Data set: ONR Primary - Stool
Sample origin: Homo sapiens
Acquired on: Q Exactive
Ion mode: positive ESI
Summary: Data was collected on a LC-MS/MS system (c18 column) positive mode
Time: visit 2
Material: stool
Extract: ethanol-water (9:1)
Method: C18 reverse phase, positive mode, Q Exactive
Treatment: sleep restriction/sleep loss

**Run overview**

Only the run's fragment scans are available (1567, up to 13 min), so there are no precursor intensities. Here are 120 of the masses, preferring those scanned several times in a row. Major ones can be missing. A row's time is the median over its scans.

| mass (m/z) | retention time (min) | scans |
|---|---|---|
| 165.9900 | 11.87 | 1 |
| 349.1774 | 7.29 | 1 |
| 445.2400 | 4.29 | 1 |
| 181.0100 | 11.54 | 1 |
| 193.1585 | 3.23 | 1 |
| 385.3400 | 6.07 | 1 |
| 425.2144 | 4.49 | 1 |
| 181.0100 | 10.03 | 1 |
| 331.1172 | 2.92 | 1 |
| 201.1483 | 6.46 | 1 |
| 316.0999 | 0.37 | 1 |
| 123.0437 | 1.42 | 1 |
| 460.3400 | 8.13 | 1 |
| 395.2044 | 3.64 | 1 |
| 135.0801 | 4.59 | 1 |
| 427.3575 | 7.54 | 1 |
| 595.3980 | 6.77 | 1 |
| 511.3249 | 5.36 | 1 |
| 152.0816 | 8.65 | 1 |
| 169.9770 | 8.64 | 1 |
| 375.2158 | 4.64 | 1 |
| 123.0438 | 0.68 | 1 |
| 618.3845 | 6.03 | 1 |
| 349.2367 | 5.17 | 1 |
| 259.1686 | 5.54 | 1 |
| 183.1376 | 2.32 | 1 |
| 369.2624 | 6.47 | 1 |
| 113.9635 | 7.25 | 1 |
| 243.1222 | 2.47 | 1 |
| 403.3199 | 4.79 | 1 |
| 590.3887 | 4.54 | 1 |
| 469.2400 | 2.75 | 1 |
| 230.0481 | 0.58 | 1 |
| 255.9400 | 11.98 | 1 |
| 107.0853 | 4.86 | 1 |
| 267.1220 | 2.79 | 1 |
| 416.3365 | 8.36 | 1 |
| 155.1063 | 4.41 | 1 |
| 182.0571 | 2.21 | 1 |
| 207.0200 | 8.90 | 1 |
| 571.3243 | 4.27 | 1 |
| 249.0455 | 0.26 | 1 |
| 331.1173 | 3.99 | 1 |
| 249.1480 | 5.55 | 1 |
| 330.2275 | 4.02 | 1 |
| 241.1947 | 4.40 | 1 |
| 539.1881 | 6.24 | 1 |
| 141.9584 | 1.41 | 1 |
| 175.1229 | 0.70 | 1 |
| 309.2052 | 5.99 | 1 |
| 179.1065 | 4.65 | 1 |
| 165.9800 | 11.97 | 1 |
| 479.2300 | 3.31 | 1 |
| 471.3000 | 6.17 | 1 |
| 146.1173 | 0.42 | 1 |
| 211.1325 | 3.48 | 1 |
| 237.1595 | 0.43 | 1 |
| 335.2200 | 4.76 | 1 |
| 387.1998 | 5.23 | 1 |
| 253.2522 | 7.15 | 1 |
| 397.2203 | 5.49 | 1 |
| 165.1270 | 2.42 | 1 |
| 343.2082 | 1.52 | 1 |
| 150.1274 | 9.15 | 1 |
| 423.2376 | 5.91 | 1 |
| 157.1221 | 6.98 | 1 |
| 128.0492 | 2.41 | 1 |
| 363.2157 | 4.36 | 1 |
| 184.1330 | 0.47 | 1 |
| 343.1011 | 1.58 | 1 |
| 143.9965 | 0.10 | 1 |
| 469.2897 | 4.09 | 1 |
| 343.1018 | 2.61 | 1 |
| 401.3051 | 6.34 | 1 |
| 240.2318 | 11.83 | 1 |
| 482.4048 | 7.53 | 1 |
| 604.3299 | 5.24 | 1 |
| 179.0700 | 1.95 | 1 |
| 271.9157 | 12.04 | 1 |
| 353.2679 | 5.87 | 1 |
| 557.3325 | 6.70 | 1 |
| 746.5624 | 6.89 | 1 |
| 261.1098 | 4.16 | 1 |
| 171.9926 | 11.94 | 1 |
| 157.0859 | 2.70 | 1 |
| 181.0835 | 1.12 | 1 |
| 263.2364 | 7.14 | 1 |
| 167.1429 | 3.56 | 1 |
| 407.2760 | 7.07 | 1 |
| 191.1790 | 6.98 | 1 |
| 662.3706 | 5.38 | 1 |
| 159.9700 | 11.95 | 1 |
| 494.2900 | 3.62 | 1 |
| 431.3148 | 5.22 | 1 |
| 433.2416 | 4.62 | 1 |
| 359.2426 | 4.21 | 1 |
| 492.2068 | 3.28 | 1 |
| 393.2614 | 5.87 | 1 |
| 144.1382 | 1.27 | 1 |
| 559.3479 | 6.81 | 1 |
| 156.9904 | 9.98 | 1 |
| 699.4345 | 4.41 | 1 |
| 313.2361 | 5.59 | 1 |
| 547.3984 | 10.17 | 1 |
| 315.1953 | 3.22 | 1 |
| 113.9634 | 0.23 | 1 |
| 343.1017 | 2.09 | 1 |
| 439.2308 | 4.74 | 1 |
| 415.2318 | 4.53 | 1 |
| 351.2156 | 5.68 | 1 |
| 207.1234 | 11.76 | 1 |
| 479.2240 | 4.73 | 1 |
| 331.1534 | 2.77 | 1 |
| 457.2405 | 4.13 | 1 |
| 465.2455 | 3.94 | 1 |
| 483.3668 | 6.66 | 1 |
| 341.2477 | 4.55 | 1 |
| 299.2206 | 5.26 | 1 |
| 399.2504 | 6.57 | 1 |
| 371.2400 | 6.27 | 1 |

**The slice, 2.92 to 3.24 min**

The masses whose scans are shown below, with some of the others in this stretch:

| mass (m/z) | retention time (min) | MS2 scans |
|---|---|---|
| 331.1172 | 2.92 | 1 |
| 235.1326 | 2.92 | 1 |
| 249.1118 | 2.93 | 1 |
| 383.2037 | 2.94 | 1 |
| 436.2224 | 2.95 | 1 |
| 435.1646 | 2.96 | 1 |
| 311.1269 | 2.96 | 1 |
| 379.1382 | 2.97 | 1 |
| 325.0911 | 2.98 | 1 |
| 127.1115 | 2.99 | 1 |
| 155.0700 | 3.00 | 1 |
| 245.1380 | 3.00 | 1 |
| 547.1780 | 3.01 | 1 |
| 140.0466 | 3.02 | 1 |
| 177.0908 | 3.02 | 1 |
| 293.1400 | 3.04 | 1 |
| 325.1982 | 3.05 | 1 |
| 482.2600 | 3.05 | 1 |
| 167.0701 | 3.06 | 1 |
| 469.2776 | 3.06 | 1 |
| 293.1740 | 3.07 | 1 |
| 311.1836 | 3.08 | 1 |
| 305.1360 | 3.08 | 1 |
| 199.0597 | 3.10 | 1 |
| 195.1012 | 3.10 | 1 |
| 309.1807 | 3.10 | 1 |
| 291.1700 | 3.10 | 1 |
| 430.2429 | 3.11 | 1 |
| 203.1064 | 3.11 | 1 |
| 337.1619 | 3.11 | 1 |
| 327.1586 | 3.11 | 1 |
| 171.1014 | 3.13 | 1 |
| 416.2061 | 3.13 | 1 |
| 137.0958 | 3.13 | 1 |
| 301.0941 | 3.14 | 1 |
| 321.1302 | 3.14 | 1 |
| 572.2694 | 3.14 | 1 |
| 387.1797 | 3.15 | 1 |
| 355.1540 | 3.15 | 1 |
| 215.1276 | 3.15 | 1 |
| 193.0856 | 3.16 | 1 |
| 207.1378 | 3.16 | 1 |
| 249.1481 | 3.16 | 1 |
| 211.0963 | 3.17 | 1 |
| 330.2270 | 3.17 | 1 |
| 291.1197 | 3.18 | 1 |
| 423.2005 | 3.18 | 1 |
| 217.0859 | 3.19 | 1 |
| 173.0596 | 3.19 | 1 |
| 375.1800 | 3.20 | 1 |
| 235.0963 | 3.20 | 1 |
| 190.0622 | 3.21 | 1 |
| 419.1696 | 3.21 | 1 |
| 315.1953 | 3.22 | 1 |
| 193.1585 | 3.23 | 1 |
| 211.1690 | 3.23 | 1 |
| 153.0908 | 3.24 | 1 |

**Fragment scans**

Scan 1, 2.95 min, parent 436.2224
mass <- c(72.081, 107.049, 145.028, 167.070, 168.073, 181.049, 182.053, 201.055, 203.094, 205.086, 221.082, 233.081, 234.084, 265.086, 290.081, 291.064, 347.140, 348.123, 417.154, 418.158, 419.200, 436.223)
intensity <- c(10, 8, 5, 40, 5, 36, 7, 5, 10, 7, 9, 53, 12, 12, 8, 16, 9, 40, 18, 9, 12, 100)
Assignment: C25H30N3O4+; most likely C25H29N3O4 as [M+H]+. No structure assigned. Confidence 0.89.
Structure candidates for C25H29N3O4 [M+H]+, most likely first: 21% Cadabicine, O=C1C=Cc2ccc(O)c(c2)Oc2ccc(cc2)C=CC(=O)NCCCNCCCCN1; 5% O=C1C=Cc2ccc(cc2)Oc2cc(ccc2O)C=CC(=O)NCCCNCCCCN1 (in silico); 74% something else
Peak assignments: 72.081 = C4H10N+; 107.049 = C7H7O+; 145.028 = C9H5O2+; 167.070 = C9H11O3+; 181.049 = C9H9O4+; 201.055 = C12H9O3+; 203.094 = C12H13NO2+•; 205.086 = C12H13O3+; 221.082 = C12H13O4+; 233.081 = C13H13O4+; 265.086 = C17H13O3+; 290.081 = C18H12NO3+; 291.064 = C16H9N3O3+•; 347.140 = C21H19N2O3+ (loss of C4H11NO); 348.123 = C21H18NO4+ (loss of C4H12N2); 436.223 = precursor

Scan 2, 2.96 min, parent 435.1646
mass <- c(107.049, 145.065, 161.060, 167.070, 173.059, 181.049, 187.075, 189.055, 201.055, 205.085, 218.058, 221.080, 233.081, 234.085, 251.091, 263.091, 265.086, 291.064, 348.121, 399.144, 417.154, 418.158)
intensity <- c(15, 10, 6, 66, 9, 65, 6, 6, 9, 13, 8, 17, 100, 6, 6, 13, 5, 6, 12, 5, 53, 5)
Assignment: C22H27O9+; most likely C22H26O9 as [M+H]+. No structure assigned. Confidence 0.99. Likely class: Furanoid lignans.
Structure candidates for C22H26O9 [M+H]+, most likely first: 45% Ciwujiatone, COc1cc(C(=O)C2COC(c3cc(OC)c(O)c(OC)c3)C2CO)cc(OC)c1O; 3% COc1cc(C2OCC3C2COC3(O)c2cc(OC)c(O)c(OC)c2)cc(OC)c1O (in silico); 52% something else
Peak assignments: 107.049 = C7H7O+; 145.065 = C10H9O+; 161.060 = C10H9O2+; 167.070 = C9H11O3+; 173.059 = C11H9O2+; 181.049 = C9H9O4+; 187.075 = C12H11O2+; 189.055 = C11H9O3+; 201.055 = C12H9O3+; 205.085 = C12H13O3+; 221.080 = C12H13O4+; 233.081 = C13H13O4+; 251.091 = C13H15O5+; 263.091 = C14H15O5+; 348.121 = C18H20O7+•; 399.144 = C22H23O7+ (loss of 2 H2O); 417.154 = C22H25O8+ (loss of H2O)

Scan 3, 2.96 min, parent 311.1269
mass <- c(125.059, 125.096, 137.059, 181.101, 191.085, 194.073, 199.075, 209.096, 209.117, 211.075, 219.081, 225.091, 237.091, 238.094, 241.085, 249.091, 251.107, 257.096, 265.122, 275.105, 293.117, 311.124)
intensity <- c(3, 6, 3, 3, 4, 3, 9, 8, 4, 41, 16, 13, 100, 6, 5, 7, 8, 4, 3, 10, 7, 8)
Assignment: Composition C19H19O4+; not identified further. Confidence 1.00.
Peak assignments: 125.096 = C8H13O+; 199.075 = C13H11O2+; 209.096 = C15H13O+; 211.075 = C14H11O2+; 219.081 = C16H11O+ (loss of C3H8O3); 225.091 = C15H13O2+ (loss of C4H6O2); 237.091 = C16H13O2+ (loss of C3H6O2); 241.085 = C15H13O3+ (loss of C4H6O); 249.091 = C17H13O2+ (loss of C2H6O2); 251.107 = C17H15O2+ (loss of C2H4O2); 257.096 = C19H13O+ (loss of 3 H2O); 293.117 = C19H17O3+ (loss of H2O); 311.124 = precursor

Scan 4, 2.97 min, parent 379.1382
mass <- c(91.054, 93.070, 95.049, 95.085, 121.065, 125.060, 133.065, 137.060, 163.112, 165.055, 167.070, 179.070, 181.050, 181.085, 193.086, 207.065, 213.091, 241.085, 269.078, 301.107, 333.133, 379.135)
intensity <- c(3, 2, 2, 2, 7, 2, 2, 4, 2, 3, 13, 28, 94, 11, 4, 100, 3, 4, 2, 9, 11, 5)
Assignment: Composition C19H23O8+; not identified further. Confidence 1.00.
Peak assignments: 121.065 = C8H9O+; 167.070 = C9H11O3+; 179.070 = C10H11O3+; 181.050 = C9H9O4+; 181.085 = C10H13O3+; 207.065 = C11H11O4+; 301.107 = C17H17O5+ (loss of C2H6O3); 333.133 = C18H21O6+ (loss of CH2O2); 379.135 = precursor

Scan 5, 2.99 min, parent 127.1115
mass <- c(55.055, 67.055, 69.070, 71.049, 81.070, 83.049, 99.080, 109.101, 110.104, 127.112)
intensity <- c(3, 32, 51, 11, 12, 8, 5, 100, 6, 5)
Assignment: Composition C8H15O+; not identified further. Confidence 1.00.
Peak assignments: 67.055 = C5H7+ (loss of C3H8O); 69.070 = C5H9+ (loss of C3H6O); 71.049 = C4H7O+ (loss of C4H8); 81.070 = C6H9+ (loss of C2H6O); 83.049 = C5H7O+ (loss of C3H8); 99.080 = C6H11O+ (loss of C2H4); 109.101 = C8H13+ (loss of H2O); 127.112 = precursor

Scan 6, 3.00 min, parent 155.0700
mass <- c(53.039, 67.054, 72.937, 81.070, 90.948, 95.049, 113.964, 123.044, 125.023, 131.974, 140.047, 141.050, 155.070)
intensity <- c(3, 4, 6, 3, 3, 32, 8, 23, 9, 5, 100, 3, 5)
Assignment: C8H11O3+; most likely C8H10O3 as [M+H]+. No structure assigned. Confidence 1.00. Likely class: Phenols.
Structure candidates for C8H10O3 [M+H]+, most likely first: 49% Syringol, COc1cccc(OC)c1O; 5% 2,5-Dimethoxyphenol, COc1ccc(OC)c(O)c1; 46% something else
Peak assignments: 95.049 = C6H7O+ (loss of C2H4O2); 123.044 = C7H7O2+ (loss of CH4O); 125.023 = C6H5O3+ (loss of C2H6); 140.047 = C7H8O3+•; 155.070 = precursor

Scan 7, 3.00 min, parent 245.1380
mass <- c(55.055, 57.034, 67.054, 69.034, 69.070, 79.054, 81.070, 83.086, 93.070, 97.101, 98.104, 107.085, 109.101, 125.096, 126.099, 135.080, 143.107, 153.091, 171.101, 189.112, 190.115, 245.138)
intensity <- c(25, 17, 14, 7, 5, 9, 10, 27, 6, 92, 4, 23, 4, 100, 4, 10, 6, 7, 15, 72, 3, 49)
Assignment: Composition C12H21O5+; not identified further. Confidence 1.00.
Peak assignments: 55.055 = C4H7+; 57.034 = C3H5O+; 67.054 = C5H7+; 69.034 = C4H5O+; 69.070 = C5H9+; 79.054 = C6H7+; 81.070 = C6H9+; 83.086 = C6H11+; 93.070 = C7H9+; 97.101 = C7H13+; 107.085 = C8H11+; 125.096 = C8H13O+; 135.080 = C9H11O+; 143.107 = C8H15O2+; 153.091 = C9H13O2+ (loss of C3H8O3); 171.101 = C9H15O3+ (loss of C3H6O2); 189.112 = C9H17O4+ (loss of C3H4O); 245.138 = precursor

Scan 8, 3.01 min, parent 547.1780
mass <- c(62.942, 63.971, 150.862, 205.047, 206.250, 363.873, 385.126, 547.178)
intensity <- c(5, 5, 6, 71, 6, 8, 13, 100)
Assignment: Tentative composition C25H32NaO12+. Confidence 0.87.
Peak assignments: 205.047 = C9H10NaO4+; 385.126 = C19H22NaO7+; 547.178 = precursor

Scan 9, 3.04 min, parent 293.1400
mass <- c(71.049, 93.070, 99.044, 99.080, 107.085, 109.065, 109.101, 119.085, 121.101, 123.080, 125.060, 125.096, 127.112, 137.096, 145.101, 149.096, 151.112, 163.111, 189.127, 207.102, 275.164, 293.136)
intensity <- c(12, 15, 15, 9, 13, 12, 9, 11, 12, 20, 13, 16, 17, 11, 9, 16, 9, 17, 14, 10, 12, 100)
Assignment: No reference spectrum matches. No confident formula. Fragments with one fitting formula: 163.111 C11H15O+, 151.112 C10H15O+, 149.096 C10H13O+, 137.096 C9H13O+, 127.112 C8H15O+, 125.096 C8H13O+, 125.060 C7H9O2+, 123.080 C8H11O+, 121.101 C9H13+, 119.085 C9H11+, 109.101 C8H13+, 109.065 C7H9O+, 107.085 C8H11+, 99.080 C6H11O+, 99.044 C5H7O2+, 93.070 C7H9+, 71.049 C4H7O+.

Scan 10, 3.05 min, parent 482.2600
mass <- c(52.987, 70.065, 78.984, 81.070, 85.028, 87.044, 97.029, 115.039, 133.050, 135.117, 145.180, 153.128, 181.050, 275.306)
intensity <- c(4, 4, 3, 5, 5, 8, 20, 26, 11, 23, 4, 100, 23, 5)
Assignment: C21H40NO11+; most likely C21H36O11 as [M+NH4]+. No structure assigned. Confidence 0.96.
Structure candidates for C21H36O11 [M+NH4]+, most likely first: 13% C=CC1(C)CCC(C(C)(C)OC2OC(COC3OCC(O)(CO)C3O)C(O)C(O)C2O)O1; 4% CC1(C)C2CCC(O)(COC3OC(COC4OCC(O)(CO)C4O)C(O)C(O)C3O)C1C2; 4% CC1(C)OC2(C)CCC1CC2OC1OC(COC2OCC(O)(CO)C2O)C(O)C(O)C1O; 4% Linalool oxide D 3-[apiosyl-(1->6)-glucoside], C=CC1(C)CCC(OC2OC(COC3OCC(O)(CO)C3O)C(O)C(O)C2O)C(C)(C)O1; 75% something else
Peak assignments: 81.070 = C6H9+; 85.028 = C4H5O2+; 87.044 = C4H7O2+; 97.029 = C5H5O2+; 115.039 = C5H7O3+; 133.050 = C5H9O4+; 135.117 = C10H15+; 153.128 = C10H17O+; 181.050 = C9H9O4+

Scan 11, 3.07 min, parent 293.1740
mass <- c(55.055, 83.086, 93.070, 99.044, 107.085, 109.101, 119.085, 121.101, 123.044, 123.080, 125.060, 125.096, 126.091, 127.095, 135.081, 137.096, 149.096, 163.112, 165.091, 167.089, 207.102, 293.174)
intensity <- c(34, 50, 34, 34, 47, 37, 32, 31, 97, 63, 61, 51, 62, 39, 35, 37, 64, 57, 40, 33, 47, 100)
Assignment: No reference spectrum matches. No confident formula. Fragments with one fitting formula: 165.091 C10H13O2+, 163.112 C11H15O+, 149.096 C10H13O+, 137.096 C9H13O+, 135.081 C9H11O+, 126.091 C7H12NO+, 125.096 C8H13O+, 125.060 C7H9O2+, 123.080 C8H11O+, 123.044 C7H7O2+, 121.101 C9H13+, 119.085 C9H11+, 109.101 C8H13+, 107.085 C8H11+, 99.044 C5H7O2+, 93.070 C7H9+, 83.086 C6H11+, 55.055 C4H7+.

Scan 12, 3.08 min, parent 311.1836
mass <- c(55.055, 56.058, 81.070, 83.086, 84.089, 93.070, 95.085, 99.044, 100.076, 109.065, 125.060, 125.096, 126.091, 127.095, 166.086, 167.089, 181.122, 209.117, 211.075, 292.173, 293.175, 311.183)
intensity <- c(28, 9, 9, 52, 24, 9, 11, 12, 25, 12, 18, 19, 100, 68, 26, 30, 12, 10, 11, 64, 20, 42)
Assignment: Tentative composition C17H27O5+. Another ion of the same compound would help confirm this. Much of the strong signal is not assigned to this ion.

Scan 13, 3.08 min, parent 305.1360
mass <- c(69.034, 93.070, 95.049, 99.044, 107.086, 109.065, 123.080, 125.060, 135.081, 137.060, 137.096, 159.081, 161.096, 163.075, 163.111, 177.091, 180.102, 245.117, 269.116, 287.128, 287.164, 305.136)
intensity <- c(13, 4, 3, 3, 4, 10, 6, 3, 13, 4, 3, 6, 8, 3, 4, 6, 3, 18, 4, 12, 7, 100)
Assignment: Tentative composition C15H22NaO5+. Confidence 0.74.
Peak assignments: 69.034 = C4H5O+; 93.070 = C7H9+; 95.049 = C6H7O+; 99.044 = C5H7O2+; 107.086 = C8H11+; 109.065 = C7H9O+; 123.080 = C8H11O+; 125.060 = C7H9O2+; 135.081 = C9H11O+; 137.060 = C8H9O2+; 137.096 = C9H13O+; 159.081 = C11H11O+; 161.096 = C11H13O+; 163.075 = C10H11O2+; 163.111 = C11H15O+; 177.091 = C11H13O2+; 245.117 = C15H17O3+; 305.136 = precursor

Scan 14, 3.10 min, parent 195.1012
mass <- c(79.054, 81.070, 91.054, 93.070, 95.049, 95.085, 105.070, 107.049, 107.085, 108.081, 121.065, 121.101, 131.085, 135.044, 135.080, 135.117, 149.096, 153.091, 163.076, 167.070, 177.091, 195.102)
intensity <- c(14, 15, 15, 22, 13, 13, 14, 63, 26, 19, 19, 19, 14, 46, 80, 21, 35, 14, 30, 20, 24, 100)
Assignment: C11H15O3+; most likely C11H14O3 as [M+H]+. No structure assigned. Confidence 0.77.
Peak assignments: 79.054 = C6H7+; 81.070 = C6H9+; 91.054 = C7H7+; 93.070 = C7H9+; 95.049 = C6H7O+; 95.085 = C7H11+; 105.070 = C8H9+ (loss of C3H6O3); 107.049 = C7H7O+ (loss of C4H8O2); 107.085 = C8H11+ (loss of C3H4O3); 121.065 = C8H9O+ (loss of C3H6O2); 121.101 = C9H13+ (loss of C2H2O3); 131.085 = C10H11+ (loss of CH2O2 + H2O); 135.044 = C8H7O2+ (loss of C3H8O); 135.080 = C9H11O+ (loss of C2H4O2); 149.096 = C10H13O+ (loss of CH2O2); 153.091 = C9H13O2+ (loss of C2H2O); 163.076 = C10H11O2+ (loss of CH4O); 167.070 = C9H11O3+ (loss of C2H4); 177.091 = C11H13O2+ (loss of H2O); 195.102 = precursor

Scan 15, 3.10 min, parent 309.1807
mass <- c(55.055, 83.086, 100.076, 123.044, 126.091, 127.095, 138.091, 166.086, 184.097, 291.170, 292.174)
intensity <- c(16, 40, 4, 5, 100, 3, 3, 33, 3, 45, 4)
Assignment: Tentative composition C16H25N2O4+. Another ion of the same compound would help confirm this. Confidence 0.63.
Peak assignments: 55.055 = C4H7+; 83.086 = C6H11+; 123.044 = C7H7O2+; 126.091 = C7H12NO+; 166.086 = C9H12NO2+; 291.170 = C16H23N2O3+ (loss of H2O)

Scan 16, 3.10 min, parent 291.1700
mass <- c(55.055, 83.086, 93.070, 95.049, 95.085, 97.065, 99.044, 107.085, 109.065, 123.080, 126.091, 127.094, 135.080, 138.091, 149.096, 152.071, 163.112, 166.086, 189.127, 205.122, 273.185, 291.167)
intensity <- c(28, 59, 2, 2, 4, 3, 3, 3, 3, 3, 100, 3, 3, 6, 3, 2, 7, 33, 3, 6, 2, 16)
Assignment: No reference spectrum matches. Formula candidates: C16H23N2O3+, score 0.75. The first would be C16H22N2O3 as [M+H]+. If C16H23N2O3+: fragments: 205.122 C13H17O2+, 166.086 C9H12NO2+, 163.112 C11H15O+, 138.091 C8H12NO+, 126.091 C7H12NO+, 83.086 C6H11+, 55.055 C4H7+.

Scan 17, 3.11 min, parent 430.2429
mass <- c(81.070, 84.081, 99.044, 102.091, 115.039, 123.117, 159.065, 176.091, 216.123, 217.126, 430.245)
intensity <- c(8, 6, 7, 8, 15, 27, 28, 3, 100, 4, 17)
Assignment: Composition C21H36NO8+; not identified further. Confidence 0.99. Likely class: Carboxylic acids and derivatives.
Peak assignments: 81.070 = C6H9+; 84.081 = C5H10N+; 99.044 = C5H7O2+; 102.091 = C5H12NO+; 115.039 = C5H7O3+; 123.117 = C9H15+; 159.065 = C7H11O4+; 216.123 = C10H18NO4+; 430.245 = precursor

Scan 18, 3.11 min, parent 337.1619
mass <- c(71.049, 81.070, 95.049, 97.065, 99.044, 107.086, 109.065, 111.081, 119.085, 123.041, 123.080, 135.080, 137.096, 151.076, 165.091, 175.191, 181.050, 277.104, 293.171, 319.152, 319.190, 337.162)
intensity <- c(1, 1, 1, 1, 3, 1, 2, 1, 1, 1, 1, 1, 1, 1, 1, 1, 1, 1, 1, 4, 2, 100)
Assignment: Tentative composition C16H26NaO6+. Confidence 0.59.
Peak assignments: 71.049 = C4H7O+; 81.070 = C6H9+; 95.049 = C6H7O+; 97.065 = C6H9O+; 99.044 = C5H7O2+; 107.086 = C8H11+; 109.065 = C7H9O+; 111.081 = C7H11O+; 119.085 = C9H11+; 123.041 = C5H8NaO2+; 123.080 = C8H11O+; 135.080 = C9H11O+; 137.096 = C9H13O+; 151.076 = C9H11O2+; 165.091 = C10H13O2+; 181.050 = C9H9O4+; 277.104 = C13H18NaO5+ (loss of C3H8O); 293.171 = C15H26NaO4+ (loss of CO2); 319.152 = C16H24NaO5+ (loss of H2O); 337.162 = precursor

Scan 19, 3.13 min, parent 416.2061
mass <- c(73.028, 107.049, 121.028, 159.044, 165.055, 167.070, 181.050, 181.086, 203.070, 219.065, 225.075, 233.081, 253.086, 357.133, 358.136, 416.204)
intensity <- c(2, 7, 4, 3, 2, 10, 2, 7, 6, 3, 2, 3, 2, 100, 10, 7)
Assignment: Tentative composition C23H30NO6+. Confidence 0.59.
Peak assignments: 107.049 = C7H7O+; 167.070 = C9H11O3+; 181.086 = C10H13O3+; 203.070 = C12H11O3+; 357.133 = C20H21O6+ (loss of C3H9N); 416.204 = precursor

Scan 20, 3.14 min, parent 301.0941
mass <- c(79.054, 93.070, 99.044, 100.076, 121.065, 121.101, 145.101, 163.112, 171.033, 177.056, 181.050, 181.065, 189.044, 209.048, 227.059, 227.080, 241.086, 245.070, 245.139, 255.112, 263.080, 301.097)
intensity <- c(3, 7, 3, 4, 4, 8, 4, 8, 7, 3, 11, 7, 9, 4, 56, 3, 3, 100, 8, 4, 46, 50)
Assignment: Reads as metal adduct ion. Confidence 0.64.

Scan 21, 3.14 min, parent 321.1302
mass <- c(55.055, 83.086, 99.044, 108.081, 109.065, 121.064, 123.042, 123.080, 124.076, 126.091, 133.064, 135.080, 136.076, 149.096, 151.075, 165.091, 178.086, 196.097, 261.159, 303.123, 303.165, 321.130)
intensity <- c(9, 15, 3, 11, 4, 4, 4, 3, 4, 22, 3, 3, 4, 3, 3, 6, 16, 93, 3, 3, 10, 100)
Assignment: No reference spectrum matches. No confident formula. Fragments with one fitting formula: 165.091 C10H13O2+, 126.091 C7H12NO+, 108.081 C7H10N+, 83.086 C6H11+, 55.055 C4H7+.

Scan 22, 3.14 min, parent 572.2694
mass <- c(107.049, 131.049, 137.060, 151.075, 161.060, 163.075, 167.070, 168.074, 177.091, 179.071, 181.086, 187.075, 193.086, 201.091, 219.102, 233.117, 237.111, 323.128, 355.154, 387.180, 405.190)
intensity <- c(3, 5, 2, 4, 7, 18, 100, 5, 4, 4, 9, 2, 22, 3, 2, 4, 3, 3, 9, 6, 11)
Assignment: Tentatively Ssioriside, COc1cc(CC(CO)C(COC2OCC(O)C(O)C2O)Cc2cc(OC)c(O)c(OC)c2)cc(OC)c1O or a related isomer (C27H38O12, [M+NH4]+). Confidence 0.69. Likely class: Lignan glycosides.
Peak assignments: 131.049 = C9H7O+; 161.060 = C10H9O2+; 163.075 = C10H11O2+; 167.070 = C9H11O3+; 177.091 = C11H13O2+; 179.071 = C10H11O3+; 181.086 = C10H13O3+; 193.086 = C11H13O3+; 233.117 = C14H17O3+; 405.190 = C22H29O7+

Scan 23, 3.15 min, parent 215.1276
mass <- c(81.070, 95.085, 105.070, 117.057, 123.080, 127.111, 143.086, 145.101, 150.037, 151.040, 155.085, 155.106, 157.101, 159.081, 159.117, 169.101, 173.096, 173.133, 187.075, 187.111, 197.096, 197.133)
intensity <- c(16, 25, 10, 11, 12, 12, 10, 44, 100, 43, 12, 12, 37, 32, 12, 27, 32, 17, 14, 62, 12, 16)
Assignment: Composition C11H19O4+; not identified further. Another ion of the same compound would help confirm this. Much of the strong signal is not assigned to this ion.

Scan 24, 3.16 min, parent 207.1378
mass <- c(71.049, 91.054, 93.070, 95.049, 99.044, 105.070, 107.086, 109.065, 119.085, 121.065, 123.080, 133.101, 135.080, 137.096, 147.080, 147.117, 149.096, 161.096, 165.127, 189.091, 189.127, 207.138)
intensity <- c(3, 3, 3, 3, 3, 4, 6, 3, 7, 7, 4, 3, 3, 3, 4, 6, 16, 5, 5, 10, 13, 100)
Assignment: C13H19O2+; most likely C13H18O2 as [M+H]+. No structure assigned. Confidence 0.79.
Structure candidates for C13H18O2 [M+H]+, most likely first: 7% 4-Oxo-b-ionone, CC(=O)C=CC1=C(C)C(=O)CCC1(C)C; 6% CC1=CCC2(O1)C(C)=CC(=O)CC2(C)C; 5% 3,5,5-trimethyl-4-[(E)-3-oxobut-1-enyl]cyclohex-3-en-1-one, CC(=O)C=CC1=C(C)CC(=O)CC1(C)C; 82% something else
Peak assignments: 71.049 = C4H7O+; 91.054 = C7H7+; 93.070 = C7H9+; 95.049 = C6H7O+; 99.044 = C5H7O2+; 105.070 = C8H9+; 107.086 = C8H11+; 109.065 = C7H9O+ (loss of C6H10O); 119.085 = C9H11+ (loss of C4H8O2); 121.065 = C8H9O+ (loss of C5H10O); 123.080 = C8H11O+ (loss of C5H8O); 133.101 = C10H13+ (loss of C3H6O2); 135.080 = C9H11O+ (loss of C4H8O); 137.096 = C9H13O+ (loss of C4H6O); 147.080 = C10H11O+ (loss of C3H8O); 147.117 = C11H15+ (loss of C2H4O2); 149.096 = C10H13O+ (loss of C3H6O); 161.096 = C11H13O+ (loss of C2H6O); 165.127 = C11H17O+ (loss of C2H2O); 189.127 = C13H17O+ (loss of H2O); 207.138 = precursor

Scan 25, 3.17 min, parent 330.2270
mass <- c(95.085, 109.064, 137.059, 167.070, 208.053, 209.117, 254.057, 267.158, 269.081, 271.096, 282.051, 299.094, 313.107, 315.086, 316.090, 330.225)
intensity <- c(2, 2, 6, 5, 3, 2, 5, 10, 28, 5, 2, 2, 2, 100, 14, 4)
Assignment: Tentative composition C17H32NO5+. This scan alone may not settle the call. Much of the strong signal is not assigned to this ion.

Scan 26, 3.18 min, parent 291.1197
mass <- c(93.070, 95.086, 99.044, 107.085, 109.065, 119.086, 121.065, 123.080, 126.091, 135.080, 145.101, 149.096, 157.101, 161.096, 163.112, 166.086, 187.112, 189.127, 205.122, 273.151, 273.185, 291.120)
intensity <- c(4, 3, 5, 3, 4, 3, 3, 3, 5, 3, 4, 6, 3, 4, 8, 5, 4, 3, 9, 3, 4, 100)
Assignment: C14H20NaO5+; most likely C14H20O5 as [M+Na]+. No structure assigned. Confidence 0.85.
Peak assignments: 93.070 = C7H9+; 95.086 = C7H11+; 99.044 = C5H7O2+; 107.085 = C8H11+; 109.065 = C7H9O+; 119.086 = C9H11+; 121.065 = C8H9O+; 123.080 = C8H11O+; 135.080 = C9H11O+; 145.101 = C11H13+; 149.096 = C10H13O+; 157.101 = C12H13+; 161.096 = C11H13O+; 163.112 = C11H15O+; 187.112 = C13H15O+; 189.127 = C13H17O+; 205.122 = C13H17O2+ (loss of CH3NaO3); 291.120 = precursor

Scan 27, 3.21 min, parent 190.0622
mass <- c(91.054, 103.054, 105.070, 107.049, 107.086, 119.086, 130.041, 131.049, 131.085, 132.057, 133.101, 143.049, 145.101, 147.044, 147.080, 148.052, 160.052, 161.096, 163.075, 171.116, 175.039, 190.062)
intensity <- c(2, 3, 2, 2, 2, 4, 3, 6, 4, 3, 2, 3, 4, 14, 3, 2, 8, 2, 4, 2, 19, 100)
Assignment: Probably not a sample metabolite as such: calcium adduct ion, CaC5H14N2O3+. Confidence 0.51.

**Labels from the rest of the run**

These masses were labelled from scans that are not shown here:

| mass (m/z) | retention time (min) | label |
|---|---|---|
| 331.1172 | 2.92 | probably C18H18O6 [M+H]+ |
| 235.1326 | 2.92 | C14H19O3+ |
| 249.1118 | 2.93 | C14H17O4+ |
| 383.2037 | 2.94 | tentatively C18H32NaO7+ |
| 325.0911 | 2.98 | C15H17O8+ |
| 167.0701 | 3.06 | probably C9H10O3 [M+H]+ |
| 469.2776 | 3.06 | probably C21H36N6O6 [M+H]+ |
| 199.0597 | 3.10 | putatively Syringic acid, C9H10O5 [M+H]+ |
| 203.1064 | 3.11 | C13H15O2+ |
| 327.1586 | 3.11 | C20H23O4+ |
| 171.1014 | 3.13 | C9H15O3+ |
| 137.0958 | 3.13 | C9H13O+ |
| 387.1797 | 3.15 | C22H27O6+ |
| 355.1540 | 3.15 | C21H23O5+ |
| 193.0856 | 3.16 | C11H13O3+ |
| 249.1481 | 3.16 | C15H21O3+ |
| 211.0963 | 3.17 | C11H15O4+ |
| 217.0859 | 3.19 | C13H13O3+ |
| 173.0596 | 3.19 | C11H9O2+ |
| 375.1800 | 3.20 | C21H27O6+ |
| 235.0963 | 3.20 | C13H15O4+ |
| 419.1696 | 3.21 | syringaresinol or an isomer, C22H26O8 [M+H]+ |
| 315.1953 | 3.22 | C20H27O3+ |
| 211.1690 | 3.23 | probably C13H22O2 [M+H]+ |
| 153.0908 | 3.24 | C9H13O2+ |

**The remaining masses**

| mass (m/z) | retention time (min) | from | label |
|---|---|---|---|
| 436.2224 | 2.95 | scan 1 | probably C25H29N3O4 [M+H]+ |
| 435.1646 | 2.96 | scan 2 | probably C22H26O9 [M+H]+ |
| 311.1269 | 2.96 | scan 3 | C19H19O4+ |
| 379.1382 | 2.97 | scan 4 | C19H23O8+ |
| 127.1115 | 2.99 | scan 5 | C8H15O+ |
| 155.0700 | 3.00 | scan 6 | probably C8H10O3 [M+H]+ |
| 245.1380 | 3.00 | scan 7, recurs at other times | C12H21O5+ (perhaps background, or a peak's tail) |
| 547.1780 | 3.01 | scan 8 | tentatively C25H32NaO12+ |
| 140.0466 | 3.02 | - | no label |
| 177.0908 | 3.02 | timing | probably [M+H-H2O]+ of the molecule that gives 195.1012 (C11H14O3) |
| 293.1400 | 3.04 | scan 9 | no label |
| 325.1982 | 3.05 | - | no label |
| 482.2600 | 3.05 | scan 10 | probably C21H36O11 [M+NH4]+ |
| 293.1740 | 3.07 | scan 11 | no label |
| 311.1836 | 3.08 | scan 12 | tentatively C17H27O5+ (the spectrum may be mixed) |
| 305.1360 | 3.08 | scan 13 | tentatively C15H22NaO5+ |
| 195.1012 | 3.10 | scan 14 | probably C11H14O3 [M+H]+ |
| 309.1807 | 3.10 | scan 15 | tentatively C16H25N2O4+ |
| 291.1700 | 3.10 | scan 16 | no label |
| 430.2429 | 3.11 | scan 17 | C21H36NO8+ |
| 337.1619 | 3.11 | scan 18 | tentatively C16H26NaO6+ |
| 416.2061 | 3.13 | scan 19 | tentatively C23H30NO6+ |
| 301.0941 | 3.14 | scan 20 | probably a metal adduct ion |
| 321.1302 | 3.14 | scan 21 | no label |
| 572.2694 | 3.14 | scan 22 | tentatively Ssioriside or an isomer, C27H38O12 [M+NH4]+ |
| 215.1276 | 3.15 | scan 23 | probably C11H19O4+ (the spectrum may be mixed) |
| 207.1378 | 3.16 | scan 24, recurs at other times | probably C13H18O2 [M+H]+ (perhaps background, or a peak's tail) |
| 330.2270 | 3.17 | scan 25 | tentatively C17H32NO5+ (the spectrum may be mixed) |
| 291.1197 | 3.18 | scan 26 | probably C14H20O5 [M+Na]+ |
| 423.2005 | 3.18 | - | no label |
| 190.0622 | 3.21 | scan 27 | probably a calcium adduct ion |
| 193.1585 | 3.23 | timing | probably [M+H-H2O]+ of the molecule that gives 211.1690 (C13H22O2) |

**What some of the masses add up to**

- At 3.10 min, 2 masses probably come from one molecule, C11H14O3: 195.1012 [M+H]+ and 177.0908 [M+H-H2O]+.
- At 3.23 min, 2 masses probably come from one molecule, C13H22O2: 211.1690 [M+H]+ and 193.1585 [M+H-H2O]+.